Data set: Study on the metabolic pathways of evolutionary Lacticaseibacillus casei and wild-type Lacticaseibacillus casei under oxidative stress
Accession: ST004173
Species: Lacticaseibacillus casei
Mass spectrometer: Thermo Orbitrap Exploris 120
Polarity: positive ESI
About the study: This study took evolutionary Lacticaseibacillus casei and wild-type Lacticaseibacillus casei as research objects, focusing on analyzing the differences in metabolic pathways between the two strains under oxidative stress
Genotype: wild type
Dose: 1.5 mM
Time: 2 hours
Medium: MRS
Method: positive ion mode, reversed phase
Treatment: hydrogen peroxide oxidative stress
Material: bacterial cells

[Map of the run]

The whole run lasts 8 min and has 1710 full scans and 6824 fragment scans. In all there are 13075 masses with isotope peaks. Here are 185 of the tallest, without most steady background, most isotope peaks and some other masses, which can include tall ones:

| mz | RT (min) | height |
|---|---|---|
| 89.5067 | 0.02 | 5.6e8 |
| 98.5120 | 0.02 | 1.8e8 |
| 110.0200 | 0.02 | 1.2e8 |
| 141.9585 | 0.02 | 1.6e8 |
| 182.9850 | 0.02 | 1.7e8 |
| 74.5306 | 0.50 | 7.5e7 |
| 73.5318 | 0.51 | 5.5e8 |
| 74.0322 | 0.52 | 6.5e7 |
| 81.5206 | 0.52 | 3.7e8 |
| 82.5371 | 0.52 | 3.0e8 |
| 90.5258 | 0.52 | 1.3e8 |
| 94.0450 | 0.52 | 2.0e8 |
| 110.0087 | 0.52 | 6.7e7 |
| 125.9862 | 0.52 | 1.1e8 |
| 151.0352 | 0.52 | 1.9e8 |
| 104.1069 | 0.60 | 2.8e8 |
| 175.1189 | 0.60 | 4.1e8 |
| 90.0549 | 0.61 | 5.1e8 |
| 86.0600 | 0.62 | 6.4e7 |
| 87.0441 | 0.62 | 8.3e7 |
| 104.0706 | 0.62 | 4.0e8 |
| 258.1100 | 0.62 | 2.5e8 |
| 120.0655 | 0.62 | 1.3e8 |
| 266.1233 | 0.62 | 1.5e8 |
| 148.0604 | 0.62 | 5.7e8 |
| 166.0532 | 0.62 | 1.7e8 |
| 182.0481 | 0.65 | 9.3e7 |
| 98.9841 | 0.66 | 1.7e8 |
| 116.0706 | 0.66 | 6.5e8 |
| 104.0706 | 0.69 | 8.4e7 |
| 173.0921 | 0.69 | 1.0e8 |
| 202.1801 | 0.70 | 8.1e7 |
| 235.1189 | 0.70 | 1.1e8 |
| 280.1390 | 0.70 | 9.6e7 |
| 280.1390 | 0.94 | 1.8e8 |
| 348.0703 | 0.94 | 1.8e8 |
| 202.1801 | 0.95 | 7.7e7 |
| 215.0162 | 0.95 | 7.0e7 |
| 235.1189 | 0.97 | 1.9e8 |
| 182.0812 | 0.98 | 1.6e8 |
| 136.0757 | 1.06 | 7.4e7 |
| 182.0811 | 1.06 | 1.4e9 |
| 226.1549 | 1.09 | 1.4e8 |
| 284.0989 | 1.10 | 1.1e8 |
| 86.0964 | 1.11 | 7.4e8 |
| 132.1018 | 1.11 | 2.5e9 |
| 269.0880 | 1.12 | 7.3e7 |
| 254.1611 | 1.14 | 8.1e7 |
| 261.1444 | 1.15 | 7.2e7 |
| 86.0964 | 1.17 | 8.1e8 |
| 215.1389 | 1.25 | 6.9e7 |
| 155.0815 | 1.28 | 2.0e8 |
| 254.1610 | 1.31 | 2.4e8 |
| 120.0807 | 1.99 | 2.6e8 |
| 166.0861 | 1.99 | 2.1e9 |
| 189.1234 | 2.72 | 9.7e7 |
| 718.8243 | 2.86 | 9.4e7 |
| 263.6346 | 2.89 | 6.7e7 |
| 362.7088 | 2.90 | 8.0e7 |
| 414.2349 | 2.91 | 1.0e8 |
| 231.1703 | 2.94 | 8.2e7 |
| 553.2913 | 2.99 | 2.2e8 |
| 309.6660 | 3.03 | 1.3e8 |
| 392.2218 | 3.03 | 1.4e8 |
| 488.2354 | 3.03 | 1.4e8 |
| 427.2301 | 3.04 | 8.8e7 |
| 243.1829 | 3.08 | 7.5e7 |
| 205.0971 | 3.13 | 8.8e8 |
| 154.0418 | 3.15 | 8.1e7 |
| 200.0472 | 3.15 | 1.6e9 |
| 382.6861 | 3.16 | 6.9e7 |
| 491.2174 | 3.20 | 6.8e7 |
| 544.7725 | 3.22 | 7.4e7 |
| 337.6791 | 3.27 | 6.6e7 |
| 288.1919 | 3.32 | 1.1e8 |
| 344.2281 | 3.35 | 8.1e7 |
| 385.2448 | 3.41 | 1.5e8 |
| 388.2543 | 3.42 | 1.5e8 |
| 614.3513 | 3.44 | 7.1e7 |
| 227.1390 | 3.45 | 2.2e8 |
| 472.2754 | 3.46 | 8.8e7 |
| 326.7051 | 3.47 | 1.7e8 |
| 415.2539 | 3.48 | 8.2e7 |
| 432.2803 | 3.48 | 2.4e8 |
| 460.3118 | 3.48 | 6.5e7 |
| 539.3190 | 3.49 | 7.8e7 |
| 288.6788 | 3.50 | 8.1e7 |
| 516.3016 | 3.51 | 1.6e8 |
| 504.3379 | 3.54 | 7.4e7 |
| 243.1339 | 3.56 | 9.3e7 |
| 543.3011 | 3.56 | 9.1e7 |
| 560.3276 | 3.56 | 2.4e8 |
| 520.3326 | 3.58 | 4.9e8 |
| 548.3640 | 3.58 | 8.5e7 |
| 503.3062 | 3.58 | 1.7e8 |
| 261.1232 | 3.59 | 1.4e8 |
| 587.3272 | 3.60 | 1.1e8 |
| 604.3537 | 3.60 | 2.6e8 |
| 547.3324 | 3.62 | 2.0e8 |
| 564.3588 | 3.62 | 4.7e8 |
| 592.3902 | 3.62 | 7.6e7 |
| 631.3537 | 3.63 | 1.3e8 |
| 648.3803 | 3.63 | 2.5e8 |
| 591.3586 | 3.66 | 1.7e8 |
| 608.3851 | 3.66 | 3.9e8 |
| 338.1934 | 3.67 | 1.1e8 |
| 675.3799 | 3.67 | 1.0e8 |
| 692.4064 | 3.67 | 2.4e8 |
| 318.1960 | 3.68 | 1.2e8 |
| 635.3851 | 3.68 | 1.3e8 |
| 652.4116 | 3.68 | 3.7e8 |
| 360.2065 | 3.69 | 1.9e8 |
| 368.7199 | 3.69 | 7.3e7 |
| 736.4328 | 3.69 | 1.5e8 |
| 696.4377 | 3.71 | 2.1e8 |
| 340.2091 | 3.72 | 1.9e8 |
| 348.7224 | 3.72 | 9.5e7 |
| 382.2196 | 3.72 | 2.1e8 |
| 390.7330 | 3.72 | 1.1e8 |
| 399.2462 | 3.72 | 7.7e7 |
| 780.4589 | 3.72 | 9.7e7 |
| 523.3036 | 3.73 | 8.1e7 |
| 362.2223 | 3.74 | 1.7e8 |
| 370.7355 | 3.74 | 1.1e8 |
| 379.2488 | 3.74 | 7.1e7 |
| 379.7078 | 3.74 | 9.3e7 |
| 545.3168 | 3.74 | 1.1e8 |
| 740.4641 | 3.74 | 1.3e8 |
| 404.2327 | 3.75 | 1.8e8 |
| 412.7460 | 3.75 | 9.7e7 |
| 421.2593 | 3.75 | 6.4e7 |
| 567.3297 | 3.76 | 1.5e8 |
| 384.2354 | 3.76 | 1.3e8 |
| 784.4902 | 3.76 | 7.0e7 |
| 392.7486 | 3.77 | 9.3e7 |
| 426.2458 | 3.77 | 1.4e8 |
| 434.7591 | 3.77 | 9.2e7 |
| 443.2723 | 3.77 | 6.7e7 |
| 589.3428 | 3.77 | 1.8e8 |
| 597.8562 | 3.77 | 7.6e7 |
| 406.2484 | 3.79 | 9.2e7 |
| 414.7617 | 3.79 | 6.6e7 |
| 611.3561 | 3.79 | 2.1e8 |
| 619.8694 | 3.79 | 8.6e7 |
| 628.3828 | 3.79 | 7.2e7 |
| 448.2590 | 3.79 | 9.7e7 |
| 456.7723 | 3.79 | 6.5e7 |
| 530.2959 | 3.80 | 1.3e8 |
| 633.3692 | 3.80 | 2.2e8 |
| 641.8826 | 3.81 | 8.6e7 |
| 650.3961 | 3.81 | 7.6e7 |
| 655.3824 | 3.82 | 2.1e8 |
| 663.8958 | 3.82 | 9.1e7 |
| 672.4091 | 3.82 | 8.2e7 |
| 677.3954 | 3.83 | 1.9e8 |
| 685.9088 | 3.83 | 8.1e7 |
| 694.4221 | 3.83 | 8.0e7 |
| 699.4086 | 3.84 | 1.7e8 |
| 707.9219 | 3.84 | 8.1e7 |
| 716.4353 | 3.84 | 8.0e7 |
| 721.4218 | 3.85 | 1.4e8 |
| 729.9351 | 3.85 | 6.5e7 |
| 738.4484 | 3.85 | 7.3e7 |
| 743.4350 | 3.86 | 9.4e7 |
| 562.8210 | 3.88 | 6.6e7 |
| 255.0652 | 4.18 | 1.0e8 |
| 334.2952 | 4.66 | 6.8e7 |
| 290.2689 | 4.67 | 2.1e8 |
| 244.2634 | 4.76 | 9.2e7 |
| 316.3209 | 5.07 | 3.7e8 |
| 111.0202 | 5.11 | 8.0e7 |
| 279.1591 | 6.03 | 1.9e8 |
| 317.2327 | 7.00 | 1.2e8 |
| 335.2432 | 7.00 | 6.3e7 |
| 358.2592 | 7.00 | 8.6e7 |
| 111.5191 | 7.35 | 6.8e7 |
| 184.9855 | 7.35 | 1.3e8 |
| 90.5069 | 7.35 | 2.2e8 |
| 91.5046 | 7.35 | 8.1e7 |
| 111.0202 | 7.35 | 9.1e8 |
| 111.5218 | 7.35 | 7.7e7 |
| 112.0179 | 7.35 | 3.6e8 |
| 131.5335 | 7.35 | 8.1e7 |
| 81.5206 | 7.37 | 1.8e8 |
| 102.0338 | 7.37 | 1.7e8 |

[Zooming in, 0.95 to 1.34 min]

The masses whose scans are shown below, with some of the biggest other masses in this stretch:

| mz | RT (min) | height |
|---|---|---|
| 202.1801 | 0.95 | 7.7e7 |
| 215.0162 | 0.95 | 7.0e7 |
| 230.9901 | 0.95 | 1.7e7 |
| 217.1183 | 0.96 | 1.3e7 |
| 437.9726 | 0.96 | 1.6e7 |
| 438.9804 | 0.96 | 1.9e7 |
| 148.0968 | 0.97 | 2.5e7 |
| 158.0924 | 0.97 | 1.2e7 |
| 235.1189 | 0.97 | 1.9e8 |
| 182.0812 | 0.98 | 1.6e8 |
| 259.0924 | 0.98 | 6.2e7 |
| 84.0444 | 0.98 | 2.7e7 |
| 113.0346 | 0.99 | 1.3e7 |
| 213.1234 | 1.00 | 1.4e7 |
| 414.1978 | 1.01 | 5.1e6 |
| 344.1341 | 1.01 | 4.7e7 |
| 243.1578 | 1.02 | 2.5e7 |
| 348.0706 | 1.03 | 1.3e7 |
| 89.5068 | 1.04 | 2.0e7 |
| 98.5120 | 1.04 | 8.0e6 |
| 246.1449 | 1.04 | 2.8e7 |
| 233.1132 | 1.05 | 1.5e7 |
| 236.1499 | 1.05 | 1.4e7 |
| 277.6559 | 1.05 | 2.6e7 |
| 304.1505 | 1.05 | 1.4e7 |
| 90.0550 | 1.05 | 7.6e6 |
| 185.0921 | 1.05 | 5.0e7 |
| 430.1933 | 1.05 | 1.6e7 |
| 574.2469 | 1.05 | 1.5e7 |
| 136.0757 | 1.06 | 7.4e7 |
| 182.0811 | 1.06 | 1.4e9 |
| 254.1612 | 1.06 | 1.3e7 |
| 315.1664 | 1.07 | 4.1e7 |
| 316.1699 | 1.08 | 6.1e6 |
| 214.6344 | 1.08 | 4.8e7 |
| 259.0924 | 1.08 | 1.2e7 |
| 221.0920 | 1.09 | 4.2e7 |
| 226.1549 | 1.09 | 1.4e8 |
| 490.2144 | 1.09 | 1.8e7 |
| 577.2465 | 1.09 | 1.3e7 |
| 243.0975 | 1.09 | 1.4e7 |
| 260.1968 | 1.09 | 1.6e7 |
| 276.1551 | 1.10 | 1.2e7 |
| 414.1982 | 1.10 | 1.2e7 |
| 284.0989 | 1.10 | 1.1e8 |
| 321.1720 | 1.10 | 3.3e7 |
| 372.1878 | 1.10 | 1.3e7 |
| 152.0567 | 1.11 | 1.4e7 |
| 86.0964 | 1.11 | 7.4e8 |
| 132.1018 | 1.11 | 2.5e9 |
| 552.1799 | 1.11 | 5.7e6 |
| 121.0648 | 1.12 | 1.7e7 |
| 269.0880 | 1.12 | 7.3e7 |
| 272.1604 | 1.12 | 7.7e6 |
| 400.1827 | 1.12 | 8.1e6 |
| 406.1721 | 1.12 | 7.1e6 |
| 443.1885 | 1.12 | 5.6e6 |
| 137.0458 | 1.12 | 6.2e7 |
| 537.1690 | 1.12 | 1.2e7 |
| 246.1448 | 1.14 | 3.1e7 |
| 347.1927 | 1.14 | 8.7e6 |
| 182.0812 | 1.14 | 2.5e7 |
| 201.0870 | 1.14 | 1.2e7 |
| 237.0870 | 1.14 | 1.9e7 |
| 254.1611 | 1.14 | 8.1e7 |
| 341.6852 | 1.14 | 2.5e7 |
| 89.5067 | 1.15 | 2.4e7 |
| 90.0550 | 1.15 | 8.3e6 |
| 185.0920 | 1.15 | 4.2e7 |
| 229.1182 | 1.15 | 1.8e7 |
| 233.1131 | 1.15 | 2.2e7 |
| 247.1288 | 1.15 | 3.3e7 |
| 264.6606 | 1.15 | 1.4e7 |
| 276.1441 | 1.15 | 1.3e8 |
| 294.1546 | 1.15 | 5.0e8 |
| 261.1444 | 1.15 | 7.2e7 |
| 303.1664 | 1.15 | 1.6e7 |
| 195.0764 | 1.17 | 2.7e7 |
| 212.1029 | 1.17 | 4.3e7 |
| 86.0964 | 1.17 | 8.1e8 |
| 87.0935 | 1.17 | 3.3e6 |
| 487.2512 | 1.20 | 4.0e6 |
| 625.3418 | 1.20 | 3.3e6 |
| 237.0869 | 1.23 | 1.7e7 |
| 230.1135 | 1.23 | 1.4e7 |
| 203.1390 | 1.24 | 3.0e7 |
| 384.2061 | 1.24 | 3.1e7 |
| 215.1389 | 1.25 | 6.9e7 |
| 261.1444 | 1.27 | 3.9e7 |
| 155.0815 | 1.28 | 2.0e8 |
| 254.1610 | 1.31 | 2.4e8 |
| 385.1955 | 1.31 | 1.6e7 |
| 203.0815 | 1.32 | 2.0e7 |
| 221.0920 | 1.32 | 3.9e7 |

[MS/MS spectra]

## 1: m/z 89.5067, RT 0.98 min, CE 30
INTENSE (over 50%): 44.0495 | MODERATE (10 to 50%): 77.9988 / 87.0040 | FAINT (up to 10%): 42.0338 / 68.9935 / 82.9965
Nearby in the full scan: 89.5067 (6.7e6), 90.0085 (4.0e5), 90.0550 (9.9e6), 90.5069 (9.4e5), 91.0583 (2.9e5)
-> No confident formula. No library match. The spectrum may be mixed.

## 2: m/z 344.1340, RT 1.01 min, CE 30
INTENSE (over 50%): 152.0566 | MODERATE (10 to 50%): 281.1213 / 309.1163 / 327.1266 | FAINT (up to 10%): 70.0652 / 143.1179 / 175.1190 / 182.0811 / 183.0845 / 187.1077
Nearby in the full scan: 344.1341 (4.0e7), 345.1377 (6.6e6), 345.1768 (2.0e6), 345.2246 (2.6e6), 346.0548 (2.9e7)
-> Ion formula C15H22NO8+; adduct and structure open. A better scan would help confirm this.

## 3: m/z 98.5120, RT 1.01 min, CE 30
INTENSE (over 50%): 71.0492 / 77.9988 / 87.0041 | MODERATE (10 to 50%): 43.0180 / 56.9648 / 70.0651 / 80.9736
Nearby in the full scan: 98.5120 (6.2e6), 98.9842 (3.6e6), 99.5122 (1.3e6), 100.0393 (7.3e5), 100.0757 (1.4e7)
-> No confident formula. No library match.

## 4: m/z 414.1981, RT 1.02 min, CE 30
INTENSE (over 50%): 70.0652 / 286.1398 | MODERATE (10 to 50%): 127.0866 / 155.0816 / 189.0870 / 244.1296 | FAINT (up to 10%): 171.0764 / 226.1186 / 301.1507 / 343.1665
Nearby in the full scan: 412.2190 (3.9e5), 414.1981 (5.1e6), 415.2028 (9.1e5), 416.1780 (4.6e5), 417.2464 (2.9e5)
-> Likely formula C17H27N5O7 ([M+H]+, ion C17H28N5O7+).
Annotated peaks:
  301.1507 C12H21N4O5+
  286.1398 C12H20N3O5+
  244.1296 C10H18N3O4+
  226.1186 C10H16N3O3+
  189.0870 C7H13N2O4+
  171.0764 C7H11N2O3+
  155.0816 C7H11N2O2+
  127.0866 C6H11N2O+
  70.0652 C4H8N+

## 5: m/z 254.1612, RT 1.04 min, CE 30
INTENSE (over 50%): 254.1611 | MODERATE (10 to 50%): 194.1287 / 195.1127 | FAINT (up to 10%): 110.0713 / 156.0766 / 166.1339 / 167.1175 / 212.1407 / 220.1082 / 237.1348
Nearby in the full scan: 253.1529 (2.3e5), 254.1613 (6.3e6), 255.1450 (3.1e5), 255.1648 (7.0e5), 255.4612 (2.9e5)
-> Tentatively Verpacamide A, NC(N)=NCCCC1NC(=O)C2CCCN2C1=O or a related isomer (C11H19N5O2, [M+H]+). Likely class: Carboxylic acids and derivatives.
Annotated peaks:
  254.1611 C11H20N5O2+ (precursor)
  237.1348 C11H17N4O2+
  195.1127 C10H15N2O2+
  194.1287 C10H16N3O+
  167.1175 C9H15N2O+
  166.1339 C9H16N3+
  156.0766 C6H10N3O2+
  110.0713 C5H8N3+

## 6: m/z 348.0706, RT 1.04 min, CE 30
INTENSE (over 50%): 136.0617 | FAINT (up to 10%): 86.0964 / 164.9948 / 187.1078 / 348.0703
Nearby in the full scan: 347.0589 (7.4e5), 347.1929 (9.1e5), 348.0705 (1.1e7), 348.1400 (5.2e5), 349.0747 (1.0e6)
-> [M+H]+ of C10H14N5O7P, probably adenosine 5'-monophosphate, Nc1ncnc2c1ncn2C1OC(COP(=O)(O)O)C(O)C1O. Likely class: Purine nucleotides.
Structure candidates for C10H14N5O7P [M+H]+, most likely first:
  adenosine 5'-monophosphate, Nc1ncnc2c1ncn2C1OC(COP(=O)(O)O)C(O)C1O 0.81
  none of these 0.19
Annotated peaks:
  348.0703 C10H15N5O7P+ (precursor)
  136.0617 C5H6N5+ protonated adenine

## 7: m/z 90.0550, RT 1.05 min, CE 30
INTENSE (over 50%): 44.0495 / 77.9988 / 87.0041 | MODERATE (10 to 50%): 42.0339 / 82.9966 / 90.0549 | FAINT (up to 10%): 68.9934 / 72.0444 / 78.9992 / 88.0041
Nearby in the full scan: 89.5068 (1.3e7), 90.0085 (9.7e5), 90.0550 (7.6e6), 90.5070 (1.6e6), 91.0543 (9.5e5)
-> Ion formula C3H8NO2+; adduct and structure open. Some main peaks are unassigned, so the spectrum may be mixed. The spectrum may be mixed.

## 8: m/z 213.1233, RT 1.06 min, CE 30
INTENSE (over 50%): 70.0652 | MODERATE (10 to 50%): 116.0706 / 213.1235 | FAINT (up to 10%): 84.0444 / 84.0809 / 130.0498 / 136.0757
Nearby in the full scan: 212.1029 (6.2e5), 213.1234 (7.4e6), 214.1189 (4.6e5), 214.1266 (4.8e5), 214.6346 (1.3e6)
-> Likely Pro-Pro, O=C(O)C1CCCN1C(=O)C1CCCN1 or a close isomer (C10H16N2O3, [M+H]+). Likely class: Carboxylic acids and derivatives.
Annotated peaks:
  213.1235 C10H17N2O3+ (precursor)
  116.0706 C5H10NO2+
  70.0652 C4H8N+

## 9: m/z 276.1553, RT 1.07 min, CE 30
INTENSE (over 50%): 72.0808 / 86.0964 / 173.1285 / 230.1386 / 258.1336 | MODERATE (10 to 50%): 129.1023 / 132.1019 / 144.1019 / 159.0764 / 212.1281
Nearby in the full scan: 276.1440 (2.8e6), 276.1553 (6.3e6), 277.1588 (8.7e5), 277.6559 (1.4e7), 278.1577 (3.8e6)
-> Likely formula C11H21N3O5 ([M+H]+, ion C11H22N3O5+).
Annotated peaks:
  173.1285 C8H17N2O2+
  159.0764 C6H11N2O3+
  144.1019 C7H14NO2+
  132.1019 C6H14NO2+
  129.1023 C6H13N2O+
  86.0964 C5H12N+
  72.0808 C4H10N+

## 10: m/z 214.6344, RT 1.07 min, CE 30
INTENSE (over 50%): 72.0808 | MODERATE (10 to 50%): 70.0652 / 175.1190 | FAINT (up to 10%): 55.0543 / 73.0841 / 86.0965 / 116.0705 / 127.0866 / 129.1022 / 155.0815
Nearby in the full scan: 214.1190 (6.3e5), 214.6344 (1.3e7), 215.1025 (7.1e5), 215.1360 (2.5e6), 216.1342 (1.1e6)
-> Reads as multiply charged ion. Another ion of the same compound would help confirm this.

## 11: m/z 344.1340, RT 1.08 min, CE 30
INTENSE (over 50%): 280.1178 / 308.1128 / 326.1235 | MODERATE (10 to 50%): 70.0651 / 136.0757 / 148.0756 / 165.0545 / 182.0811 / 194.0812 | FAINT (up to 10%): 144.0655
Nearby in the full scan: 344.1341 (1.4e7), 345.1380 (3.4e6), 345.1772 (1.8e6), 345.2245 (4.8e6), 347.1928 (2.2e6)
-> Likely N-Fructosyl tyrosine, O=C(O)C(Cc1ccc(O)cc1)NCC1(O)OC(CO)C(O)C1O or a close isomer (C15H21NO8, [M+H]+). Likely class: Carboxylic acids and derivatives.
Structure candidates for C15H21NO8 [M+H]+, most likely first:
  N-Fructosyl tyrosine, O=C(O)C(Cc1ccc(O)cc1)NCC1(O)OC(CO)C(O)C1O 0.27
  N-(1-deoxy-fructopyranos-1-yl)-tyrosine betaine, O=C(O)C(Cc1ccc(O)cc1)NCC1(O)OCC(O)C(O)C1O 0.15
  O=C(O)C(Cc1ccc(O)cc1)NCC(=O)C(O)C(O)C(O)CO 0.03
  none of these 0.55
Annotated peaks:
  326.1235 C15H20NO7+
  308.1128 C15H18NO6+
  280.1178 C14H18NO5+
  194.0812 C10H12NO3+
  182.0811 C9H12NO3+
  165.0545 C9H9O3+
  148.0756 C9H10NO+
  144.0655 C6H10NO3+
  136.0757 C8H10NO+
  70.0651 C4H8N+

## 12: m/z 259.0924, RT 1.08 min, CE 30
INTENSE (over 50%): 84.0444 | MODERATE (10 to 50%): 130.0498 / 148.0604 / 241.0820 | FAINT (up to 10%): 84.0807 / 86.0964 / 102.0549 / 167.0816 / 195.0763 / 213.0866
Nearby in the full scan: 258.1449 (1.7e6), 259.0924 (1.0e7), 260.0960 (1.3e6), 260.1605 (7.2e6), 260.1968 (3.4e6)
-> Tentatively Glu-glu, NC(CCC(=O)O)C(=O)NC(CCC(=O)O)C(=O)O or a related isomer (C10H16N2O7, [M+H-H2O]+). Likely class: Carboxylic acids and derivatives.
Annotated peaks:
  241.0820 C10H13N2O5+
  213.0866 C9H13N2O4+
  195.0763 C9H11N2O3+
  167.0816 C8H11N2O2+
  148.0604 C5H10NO4+
  130.0498 C5H8NO3+
  102.0549 C4H8NO2+
  86.0964 C5H12N+
  84.0807 C5H10N+
  84.0444 C4H6NO+

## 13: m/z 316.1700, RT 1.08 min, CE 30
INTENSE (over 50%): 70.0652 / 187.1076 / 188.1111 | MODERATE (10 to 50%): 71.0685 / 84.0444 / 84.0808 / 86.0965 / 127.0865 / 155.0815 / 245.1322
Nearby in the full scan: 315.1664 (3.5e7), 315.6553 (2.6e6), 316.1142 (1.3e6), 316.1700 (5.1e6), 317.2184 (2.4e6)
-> Likely formula C13H22N4O5 ([M+H]+, ion C13H23N4O5+). Likely class: Polypeptides. The selected precursor is its M+1 isotope peak.

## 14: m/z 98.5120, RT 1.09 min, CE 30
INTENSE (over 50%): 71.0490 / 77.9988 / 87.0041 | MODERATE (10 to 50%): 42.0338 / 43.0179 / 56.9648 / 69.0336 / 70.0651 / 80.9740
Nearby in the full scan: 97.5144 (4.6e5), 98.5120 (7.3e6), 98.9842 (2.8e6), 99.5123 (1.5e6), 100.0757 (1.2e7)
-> No confident formula. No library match.

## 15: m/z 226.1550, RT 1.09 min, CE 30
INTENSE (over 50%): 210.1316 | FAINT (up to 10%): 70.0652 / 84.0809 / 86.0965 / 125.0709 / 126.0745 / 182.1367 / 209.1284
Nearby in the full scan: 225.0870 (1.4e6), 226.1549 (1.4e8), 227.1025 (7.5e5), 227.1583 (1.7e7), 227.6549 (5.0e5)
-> Ion formula C11H20N3O2+; adduct and structure open. A better scan would help confirm this. Some main peaks are unassigned, so the spectrum may be mixed.

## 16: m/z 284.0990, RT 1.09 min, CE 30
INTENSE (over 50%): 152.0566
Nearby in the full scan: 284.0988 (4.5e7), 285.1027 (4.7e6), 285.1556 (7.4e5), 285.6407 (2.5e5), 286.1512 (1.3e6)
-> Likely formula C10H13N5O5 ([M+H]+, ion C10H14N5O5+). A better scan would help confirm this.
Structure candidates for C10H13N5O5 [M+H]+, most likely first:
  Guanosine, Nc1nc2c(ncn2C2OC(CO)C(O)C2O)c(=O)[nH]1 0.22
  none of these 0.78
Annotated peaks:
  152.0566 C5H6N5O+

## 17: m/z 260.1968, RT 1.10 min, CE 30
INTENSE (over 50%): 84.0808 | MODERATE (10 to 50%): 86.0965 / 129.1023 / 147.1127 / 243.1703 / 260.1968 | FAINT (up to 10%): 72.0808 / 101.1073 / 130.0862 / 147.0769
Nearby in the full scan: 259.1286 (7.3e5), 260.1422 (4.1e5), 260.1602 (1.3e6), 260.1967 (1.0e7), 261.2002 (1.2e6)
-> Tentatively H-Lys-Leu-OH, CC(C)CC(NC(=O)C(N)CCCCN)C(=O)O or a related isomer (C12H25N3O3, [M+H]+). Likely class: Carboxylic acids and derivatives.
Annotated peaks:
  260.1968 C12H26N3O3+ (precursor)
  243.1703 C12H23N2O3+
  147.1127 C6H15N2O2+
  147.0769 C5H11N2O3+
  130.0862 C6H12NO2+
  129.1023 C6H13N2O+
  101.1073 C5H13N2+
  86.0965 C5H12N+
  84.0808 C5H10N+

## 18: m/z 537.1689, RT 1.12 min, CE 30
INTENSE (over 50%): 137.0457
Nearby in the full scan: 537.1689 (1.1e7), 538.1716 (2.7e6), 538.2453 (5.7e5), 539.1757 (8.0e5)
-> Tentative composition C20H25N8O10+. A better scan would help confirm this.
Annotated peaks:
  137.0457 C5H5N4O+

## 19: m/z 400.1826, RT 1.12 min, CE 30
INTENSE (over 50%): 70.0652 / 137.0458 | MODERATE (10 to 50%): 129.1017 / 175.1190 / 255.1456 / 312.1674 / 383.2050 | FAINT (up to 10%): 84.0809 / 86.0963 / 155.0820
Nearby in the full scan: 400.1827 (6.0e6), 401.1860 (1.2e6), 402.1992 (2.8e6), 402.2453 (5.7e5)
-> By mass alone: 137.0458 C5H5N4O+, 86.0963 C5H12N+, 84.0809 C5H10N+, 70.0652 C4H8N+. Formula candidates: C16H26N5O7+ 0.39. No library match.

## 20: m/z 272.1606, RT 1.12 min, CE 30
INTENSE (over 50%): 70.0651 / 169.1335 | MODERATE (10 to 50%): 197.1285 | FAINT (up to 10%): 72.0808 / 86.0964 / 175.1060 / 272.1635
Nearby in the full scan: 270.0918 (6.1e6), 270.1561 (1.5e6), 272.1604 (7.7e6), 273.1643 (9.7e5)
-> Likely Pro-Val-Gly, CC(C)C(NC(=O)C1CCCN1)C(=O)NCC(=O)O or a close isomer (C12H21N3O4, [M+H]+). Likely class: Carboxylic acids and derivatives.
Annotated peaks:
  272.1635 C12H22N3O4+ (precursor)
  197.1285 C10H17N2O2+
  169.1335 C9H17N2O+
  72.0808 C4H10N+
  70.0651 C4H8N+

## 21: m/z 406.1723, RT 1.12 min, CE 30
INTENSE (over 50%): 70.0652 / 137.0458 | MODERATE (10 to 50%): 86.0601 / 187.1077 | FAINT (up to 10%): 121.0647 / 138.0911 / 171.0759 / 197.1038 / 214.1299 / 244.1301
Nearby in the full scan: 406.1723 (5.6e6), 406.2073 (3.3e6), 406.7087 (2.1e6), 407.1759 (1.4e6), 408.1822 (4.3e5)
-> Formula candidates: C18H24N5O6+ 0.58. The first would be C18H23N5O6 as [M+H]+. Under C18H24N5O6+: peaks explained: 214.1299 C8H16N5O2+, 197.1038 C8H13N4O2+, 187.1077 C8H15N2O3+, 171.0759 C7H11N2O3+, 138.0911 C8H12NO+, 137.0458 C5H5N4O+, 121.0647 C8H9O+, 86.0601 C4H8NO+, 70.0652 C4H8N+. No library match.

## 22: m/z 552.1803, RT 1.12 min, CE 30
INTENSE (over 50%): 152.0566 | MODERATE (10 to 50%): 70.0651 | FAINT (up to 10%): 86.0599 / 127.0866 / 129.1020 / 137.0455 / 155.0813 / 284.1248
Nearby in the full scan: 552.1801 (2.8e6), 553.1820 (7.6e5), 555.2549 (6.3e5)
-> By mass alone: 127.0866 C6H11N2O+, 70.0651 C4H8N+. No confident formula. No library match.

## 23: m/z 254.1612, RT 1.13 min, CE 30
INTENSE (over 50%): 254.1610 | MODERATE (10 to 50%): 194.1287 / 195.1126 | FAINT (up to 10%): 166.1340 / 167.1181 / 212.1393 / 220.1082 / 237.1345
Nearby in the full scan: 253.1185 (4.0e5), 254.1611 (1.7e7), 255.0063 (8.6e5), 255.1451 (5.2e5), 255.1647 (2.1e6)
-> Tentatively Verpacamide A, NC(N)=NCCCC1NC(=O)C2CCCN2C1=O or a related isomer (C11H19N5O2, [M+H]+). Likely class: Carboxylic acids and derivatives.
Annotated peaks:
  254.1610 C11H20N5O2+ (precursor)
  237.1345 C11H17N4O2+
  212.1393 C10H18N3O2+
  195.1126 C10H15N2O2+
  194.1287 C10H16N3O+
  167.1181 C9H15N2O+

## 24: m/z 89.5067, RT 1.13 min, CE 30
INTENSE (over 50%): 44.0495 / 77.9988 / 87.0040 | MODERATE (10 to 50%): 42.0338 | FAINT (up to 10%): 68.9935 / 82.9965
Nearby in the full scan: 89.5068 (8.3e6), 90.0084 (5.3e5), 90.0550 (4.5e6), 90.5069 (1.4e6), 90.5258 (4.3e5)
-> No confident formula. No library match.

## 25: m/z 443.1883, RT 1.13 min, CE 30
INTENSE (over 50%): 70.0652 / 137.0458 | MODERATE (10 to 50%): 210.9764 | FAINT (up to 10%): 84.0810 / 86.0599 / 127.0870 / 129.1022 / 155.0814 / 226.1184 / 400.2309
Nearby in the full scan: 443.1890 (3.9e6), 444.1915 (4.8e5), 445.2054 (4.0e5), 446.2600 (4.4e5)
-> By mass alone: 155.0814 C7H11N2O2+, 137.0458 C5H5N4O+, 129.1022 C6H13N2O+, 127.0870 C6H11N2O+, 86.0599 C4H8NO+, 84.0810 C5H10N+, 70.0652 C4H8N+. Formula candidates: C17H27N6O8+ 0.32. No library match.

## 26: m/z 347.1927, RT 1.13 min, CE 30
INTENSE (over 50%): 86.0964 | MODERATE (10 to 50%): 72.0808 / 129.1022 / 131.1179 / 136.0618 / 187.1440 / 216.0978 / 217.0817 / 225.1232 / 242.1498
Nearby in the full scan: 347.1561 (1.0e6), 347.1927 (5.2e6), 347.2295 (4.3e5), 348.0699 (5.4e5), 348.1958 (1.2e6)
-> Tentatively Ile-Gln-Ser, CCC(C)C(N)C(=O)NC(CCC(N)=O)C(=O)NC(CO)C(=O)O or a related isomer (C14H26N4O6, [M+H]+). Likely class: Polypeptides.
Structure candidates for C14H26N4O6 [M+H]+, most likely first:
  Ile-Gln-Ser, CCC(C)C(N)C(=O)NC(CCC(N)=O)C(=O)NC(CO)C(=O)O 0.20
  Leu-Gln-Ser, CC(C)CC(N)C(=O)NC(CCC(N)=O)C(=O)NC(CO)C(=O)O 0.12
  none of these 0.68
Annotated peaks:
  242.1498 C11H20N3O3+
  225.1232 C11H17N2O3+
  217.0817 C8H13N2O5+
  216.0978 C8H14N3O4+
  187.1440 C9H19N2O2+
  131.1179 C6H15N2O+
  129.1022 C6H13N2O+
  86.0964 C5H12N+
  72.0808 C4H10N+

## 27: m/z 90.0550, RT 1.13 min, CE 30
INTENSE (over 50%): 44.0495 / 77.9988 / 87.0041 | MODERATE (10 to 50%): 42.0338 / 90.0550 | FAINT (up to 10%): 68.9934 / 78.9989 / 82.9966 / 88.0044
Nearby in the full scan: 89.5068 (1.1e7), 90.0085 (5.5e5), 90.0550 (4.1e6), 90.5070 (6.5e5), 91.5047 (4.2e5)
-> Likely formula C3H7NO2 ([M+H]+, ion C3H8NO2+). Some main peaks are unassigned, so the spectrum may be mixed. The spectrum may be mixed.

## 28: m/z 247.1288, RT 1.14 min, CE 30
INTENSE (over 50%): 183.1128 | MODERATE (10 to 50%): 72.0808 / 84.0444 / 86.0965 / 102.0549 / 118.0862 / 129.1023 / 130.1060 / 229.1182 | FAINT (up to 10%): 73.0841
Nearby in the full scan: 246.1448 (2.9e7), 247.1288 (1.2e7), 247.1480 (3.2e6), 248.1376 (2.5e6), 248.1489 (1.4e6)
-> Tentatively H-glu-val-oh, CC(C)C(NC(=O)C(N)CCC(=O)O)C(=O)O or a related isomer (C10H18N2O5, [M+H]+). Likely class: Carboxylic acids and derivatives.
Annotated peaks:
  229.1182 C10H17N2O4+
  183.1128 C9H15N2O2+
  129.1023 C6H13N2O+
  118.0862 C5H12NO2+
  102.0549 C4H8NO2+
  86.0965 C5H12N+
  84.0444 C4H6NO+
  72.0808 C4H10N+

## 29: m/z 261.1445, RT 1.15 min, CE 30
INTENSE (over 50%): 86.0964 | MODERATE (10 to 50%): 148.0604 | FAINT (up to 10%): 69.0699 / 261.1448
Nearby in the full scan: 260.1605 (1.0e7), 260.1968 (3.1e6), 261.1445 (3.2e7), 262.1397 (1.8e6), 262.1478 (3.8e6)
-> Tentatively 2-[[(2S)-2-aminohexanoyl]amino]pentanedioic acid, CCCCC(N)C(=O)NC(CCC(=O)O)C(=O)O or a related isomer (C11H20N2O5, [M+H]+). Likely class: Carboxylic acids and derivatives.
Annotated peaks:
  261.1448 C11H21N2O5+ (precursor)
  148.0604 C5H10NO4+
  86.0964 C5H12N+

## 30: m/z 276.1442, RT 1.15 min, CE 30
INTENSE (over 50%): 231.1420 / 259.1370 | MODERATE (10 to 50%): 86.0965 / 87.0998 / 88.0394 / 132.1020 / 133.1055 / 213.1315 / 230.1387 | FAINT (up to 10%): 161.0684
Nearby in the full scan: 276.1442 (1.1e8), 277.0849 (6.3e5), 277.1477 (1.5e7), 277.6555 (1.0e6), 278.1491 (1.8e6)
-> Comes out with scan 23, and together they fit one molecule, C11H19N5O2, as [M+H]+ there and [M+Na]+ here. Without that clue: Ion formula C12H22NO6+; adduct and structure open. Another ion of the same compound would help confirm this. Some main peaks are unassigned, so the spectrum may be mixed.

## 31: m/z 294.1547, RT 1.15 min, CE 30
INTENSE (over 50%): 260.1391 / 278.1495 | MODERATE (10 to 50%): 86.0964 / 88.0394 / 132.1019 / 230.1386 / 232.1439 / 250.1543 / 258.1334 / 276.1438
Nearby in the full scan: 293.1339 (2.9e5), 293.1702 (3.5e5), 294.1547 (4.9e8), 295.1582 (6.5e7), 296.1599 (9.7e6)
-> Likely formula C12H23NO7 ([M+H]+, ion C12H24NO7+). Some main peaks are unassigned, so the spectrum may be mixed.

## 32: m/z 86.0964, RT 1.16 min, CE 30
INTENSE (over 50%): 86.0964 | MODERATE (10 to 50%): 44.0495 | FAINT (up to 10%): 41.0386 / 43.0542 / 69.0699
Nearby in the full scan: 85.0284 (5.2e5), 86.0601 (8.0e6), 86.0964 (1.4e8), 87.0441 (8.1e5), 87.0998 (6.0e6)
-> Elutes with scan 31, whose fragments include this mass, so it may be a piece formed before the scan. From this scan alone: Likely formula C5H11N ([M+H]+, ion C5H12N+).
Structure candidates for C5H11N [M+H]+, most likely first:
  pentan-2-imine, CCCC(C)=N 0.07
  2-methylbutan-1-imine, CCC(C)C=N 0.03
  none of these 0.90
Annotated peaks:
  86.0964 C5H12N+ (precursor)
  69.0699 C5H9+
  44.0495 C2H6N+
  43.0542 C3H7+
  41.0386 C3H5+

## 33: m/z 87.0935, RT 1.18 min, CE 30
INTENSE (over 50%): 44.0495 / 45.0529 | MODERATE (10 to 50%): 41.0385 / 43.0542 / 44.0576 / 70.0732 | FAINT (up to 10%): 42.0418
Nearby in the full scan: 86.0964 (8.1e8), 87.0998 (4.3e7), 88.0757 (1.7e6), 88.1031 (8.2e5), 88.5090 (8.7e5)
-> Possibly a dimer of the ion at 44.0495. By mass alone: 44.0495 C2H6N+, 43.0542 C3H7+, 41.0385 C3H5+. No confident formula. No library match. The spectrum may be mixed.

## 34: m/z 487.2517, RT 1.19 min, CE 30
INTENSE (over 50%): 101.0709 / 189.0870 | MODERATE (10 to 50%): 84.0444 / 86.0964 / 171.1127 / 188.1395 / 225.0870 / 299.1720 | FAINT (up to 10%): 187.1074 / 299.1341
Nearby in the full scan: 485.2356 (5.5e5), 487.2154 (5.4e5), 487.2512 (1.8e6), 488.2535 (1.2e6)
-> By mass alone: 171.1127 C8H15N2O2+, 101.0709 C4H9N2O+, 86.0964 C5H12N+, 84.0444 C4H6NO+. No confident formula. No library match.

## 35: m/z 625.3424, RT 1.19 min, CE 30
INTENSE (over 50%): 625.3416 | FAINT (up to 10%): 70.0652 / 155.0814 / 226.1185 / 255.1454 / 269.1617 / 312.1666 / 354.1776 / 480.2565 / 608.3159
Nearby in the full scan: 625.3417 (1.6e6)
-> Losses from the precursor: NH3 to 608.3159. By mass alone: 155.0814 C7H11N2O2+, 70.0652 C4H8N+. No confident formula. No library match.

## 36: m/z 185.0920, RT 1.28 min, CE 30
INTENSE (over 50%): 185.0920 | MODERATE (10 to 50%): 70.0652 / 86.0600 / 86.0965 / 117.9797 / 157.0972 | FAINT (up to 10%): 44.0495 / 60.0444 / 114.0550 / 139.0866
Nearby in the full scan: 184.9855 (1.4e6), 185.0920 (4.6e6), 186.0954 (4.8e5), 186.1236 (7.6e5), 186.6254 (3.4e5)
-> Likely formula C8H12N2O3 ([M+H]+, ion C8H13N2O3+).
Structure candidates for C8H12N2O3 [M+H]+, most likely first:
  S,R,R-cyclo(Ala, OHPro), CC1N=C(O)C2CC(O)CN2C1=O 0.26
  O=C1NC(CO)C(=O)N2CCCC12 0.06
  none of these 0.68
Annotated peaks:
  185.0920 C8H13N2O3+ (precursor)
  157.0972 C7H13N2O2+
  139.0866 C7H11N2O+
  114.0550 C5H8NO2+
  86.0965 C5H12N+
  86.0600 C4H8NO+
  70.0652 C4H8N+
  60.0444 C2H6NO+
  44.0495 C2H6N+

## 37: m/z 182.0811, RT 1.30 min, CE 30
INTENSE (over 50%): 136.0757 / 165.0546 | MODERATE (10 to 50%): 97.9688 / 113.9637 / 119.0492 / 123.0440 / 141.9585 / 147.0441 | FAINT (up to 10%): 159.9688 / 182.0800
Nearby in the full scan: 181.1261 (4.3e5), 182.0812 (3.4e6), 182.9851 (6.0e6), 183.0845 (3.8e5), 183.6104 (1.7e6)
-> Losses from the precursor: NH3 to 165.0546, H2O + NH3 to 147.0441, CH2O2 to 136.0757. By mass alone: 136.0757 C8H10NO+, 123.0440 C7H7O2+. No confident formula. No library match.

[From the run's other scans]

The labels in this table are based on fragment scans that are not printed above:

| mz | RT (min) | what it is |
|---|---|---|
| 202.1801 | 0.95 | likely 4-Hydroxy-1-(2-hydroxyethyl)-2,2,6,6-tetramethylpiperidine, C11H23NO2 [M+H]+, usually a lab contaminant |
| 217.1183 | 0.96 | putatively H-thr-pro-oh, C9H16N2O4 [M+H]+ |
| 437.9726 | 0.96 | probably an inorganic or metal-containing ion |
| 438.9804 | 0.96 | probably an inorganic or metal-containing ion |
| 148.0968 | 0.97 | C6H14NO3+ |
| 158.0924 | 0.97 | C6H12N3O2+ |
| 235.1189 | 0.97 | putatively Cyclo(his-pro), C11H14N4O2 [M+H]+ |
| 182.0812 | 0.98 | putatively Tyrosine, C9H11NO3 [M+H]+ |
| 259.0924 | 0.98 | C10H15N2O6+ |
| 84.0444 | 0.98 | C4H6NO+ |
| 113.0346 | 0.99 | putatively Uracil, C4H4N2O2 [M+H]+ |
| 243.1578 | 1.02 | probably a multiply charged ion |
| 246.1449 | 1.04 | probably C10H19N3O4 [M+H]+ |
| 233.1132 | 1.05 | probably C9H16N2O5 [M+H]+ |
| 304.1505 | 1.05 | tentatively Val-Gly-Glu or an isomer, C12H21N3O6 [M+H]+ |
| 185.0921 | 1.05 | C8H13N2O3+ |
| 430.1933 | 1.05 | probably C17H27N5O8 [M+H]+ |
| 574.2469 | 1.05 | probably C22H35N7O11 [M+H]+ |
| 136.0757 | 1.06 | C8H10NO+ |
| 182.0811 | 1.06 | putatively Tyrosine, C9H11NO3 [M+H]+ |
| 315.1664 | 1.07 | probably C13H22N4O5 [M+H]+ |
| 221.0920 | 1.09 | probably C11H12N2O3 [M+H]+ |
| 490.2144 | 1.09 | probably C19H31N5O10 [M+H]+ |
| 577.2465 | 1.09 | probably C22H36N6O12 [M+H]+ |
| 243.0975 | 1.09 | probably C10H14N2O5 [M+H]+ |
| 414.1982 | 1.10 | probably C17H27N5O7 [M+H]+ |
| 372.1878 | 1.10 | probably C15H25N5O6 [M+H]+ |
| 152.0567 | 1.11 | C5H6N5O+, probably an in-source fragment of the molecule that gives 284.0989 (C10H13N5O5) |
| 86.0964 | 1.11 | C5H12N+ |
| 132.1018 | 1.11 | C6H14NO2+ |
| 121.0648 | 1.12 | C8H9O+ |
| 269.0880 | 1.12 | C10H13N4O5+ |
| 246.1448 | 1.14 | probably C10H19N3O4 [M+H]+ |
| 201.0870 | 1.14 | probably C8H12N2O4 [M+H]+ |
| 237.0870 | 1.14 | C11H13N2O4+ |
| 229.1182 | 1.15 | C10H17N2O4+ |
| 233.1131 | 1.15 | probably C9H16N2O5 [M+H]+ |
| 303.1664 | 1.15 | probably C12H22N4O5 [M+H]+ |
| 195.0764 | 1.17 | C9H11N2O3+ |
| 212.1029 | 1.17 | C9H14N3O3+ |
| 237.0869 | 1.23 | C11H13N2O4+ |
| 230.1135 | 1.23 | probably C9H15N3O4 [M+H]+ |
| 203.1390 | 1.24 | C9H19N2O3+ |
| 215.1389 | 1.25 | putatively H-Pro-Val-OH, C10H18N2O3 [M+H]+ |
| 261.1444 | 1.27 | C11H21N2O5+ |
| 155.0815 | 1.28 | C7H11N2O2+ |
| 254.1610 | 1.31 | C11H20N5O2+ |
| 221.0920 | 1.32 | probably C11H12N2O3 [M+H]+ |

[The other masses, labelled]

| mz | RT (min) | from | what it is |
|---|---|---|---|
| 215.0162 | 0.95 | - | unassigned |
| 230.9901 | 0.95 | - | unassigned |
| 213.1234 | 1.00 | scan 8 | likely Pro-Pro or an isomer, C10H16N2O3 [M+H]+ |
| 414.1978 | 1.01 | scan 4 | probably C17H27N5O7 [M+H]+ |
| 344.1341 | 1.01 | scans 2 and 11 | likely N-Fructosyl tyrosine or an isomer, C15H21NO8 [M+H]+ |
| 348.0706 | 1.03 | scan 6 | likely adenosine 5'-monophosphate, C10H14N5O7P [M+H]+ |
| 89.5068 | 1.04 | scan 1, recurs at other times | unassigned (perhaps background, or a peak's tail) |
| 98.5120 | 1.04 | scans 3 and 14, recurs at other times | unassigned (perhaps background, or a peak's tail) |
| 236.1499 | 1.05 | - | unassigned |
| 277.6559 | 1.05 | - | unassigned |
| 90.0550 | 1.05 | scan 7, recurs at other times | probably C3H8NO2+ (the spectrum may be mixed) (perhaps background, or a peak's tail) |
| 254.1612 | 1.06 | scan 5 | tentatively Verpacamide A or an isomer, C11H19N5O2 [M+H]+ |
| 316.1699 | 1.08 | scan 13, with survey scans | probably an isotope peak of 315.1664 |
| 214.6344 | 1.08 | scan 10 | probably a multiply charged ion |
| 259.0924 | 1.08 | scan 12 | tentatively Glu-glu or an isomer, C10H16N2O7 [M+H-H2O]+ |
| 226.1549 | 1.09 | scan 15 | probably C11H20N3O2+ (the spectrum may be mixed) |
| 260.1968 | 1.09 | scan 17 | tentatively H-Lys-Leu-OH or an isomer, C12H25N3O3 [M+H]+ |
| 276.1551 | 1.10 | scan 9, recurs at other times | probably C11H21N3O5 [M+H]+ (perhaps background, or a peak's tail) |
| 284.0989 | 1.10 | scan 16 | probably C10H13N5O5 [M+H]+ |
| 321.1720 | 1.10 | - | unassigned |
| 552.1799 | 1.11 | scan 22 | unassigned |
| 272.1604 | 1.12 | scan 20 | likely Pro-Val-Gly or an isomer, C12H21N3O4 [M+H]+ |
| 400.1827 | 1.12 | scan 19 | unassigned |
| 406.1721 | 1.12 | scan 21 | unassigned |
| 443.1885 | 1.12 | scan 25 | unassigned |
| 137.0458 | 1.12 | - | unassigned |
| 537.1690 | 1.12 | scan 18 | tentatively C20H25N8O10+ |
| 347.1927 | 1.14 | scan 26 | tentatively Ile-Gln-Ser or an isomer, C14H26N4O6 [M+H]+ |
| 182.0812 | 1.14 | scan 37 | unassigned |
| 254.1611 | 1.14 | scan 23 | tentatively Verpacamide A or an isomer, C11H19N5O2 [M+H]+ |
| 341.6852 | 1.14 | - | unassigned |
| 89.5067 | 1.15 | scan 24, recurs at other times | unassigned (perhaps background, or a peak's tail) |
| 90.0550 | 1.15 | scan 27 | probably C3H7NO2 [M+H]+ (the spectrum may be mixed) |
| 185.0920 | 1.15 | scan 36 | probably C8H12N2O3 [M+H]+ |
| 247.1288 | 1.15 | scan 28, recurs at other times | tentatively H-glu-val-oh or an isomer, C10H18N2O5 [M+H]+ (perhaps background, or a peak's tail) |
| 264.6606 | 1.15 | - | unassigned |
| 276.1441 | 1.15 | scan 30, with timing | probably C12H22NO6+ (the spectrum may be mixed), though it may just be [M+Na]+ of the molecule that gives 254.1611 (tentatively Verpacamide A or an isomer) |
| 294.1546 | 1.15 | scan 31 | probably C12H23NO7 [M+H]+ (the spectrum may be mixed) |
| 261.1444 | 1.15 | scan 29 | tentatively 2-[[(2S)-2-aminohexanoyl]amino]pentanedioic acid or an isomer, C11H20N2O5 [M+H]+ |
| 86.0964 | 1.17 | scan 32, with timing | C5H12N+, probably an in-source fragment of the molecule that gives 294.1546 (C12H23NO7) |
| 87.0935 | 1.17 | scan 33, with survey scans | probably an isotope peak of 86.0964 |
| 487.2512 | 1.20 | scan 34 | unassigned |
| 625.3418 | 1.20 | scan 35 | unassigned |
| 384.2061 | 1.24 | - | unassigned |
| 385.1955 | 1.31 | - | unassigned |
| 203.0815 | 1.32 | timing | probably [M+H-H2O]+ of the molecule that gives 221.0920 (C11H12N2O3) |

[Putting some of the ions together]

- At 1.10 min, 2 masses probably come from one molecule, C10H13N5O5: 284.0989 [M+H]+ and 152.0567 fragment.
- At 1.15 min, 2 masses probably come from one molecule, C12H23NO7: 294.1546 [M+H]+ and 86.0964 fragment.
- At 1.32 min, 2 masses probably come from one molecule, C11H12N2O3: 221.0920 [M+H]+ and 203.0815 [M+H-H2O]+.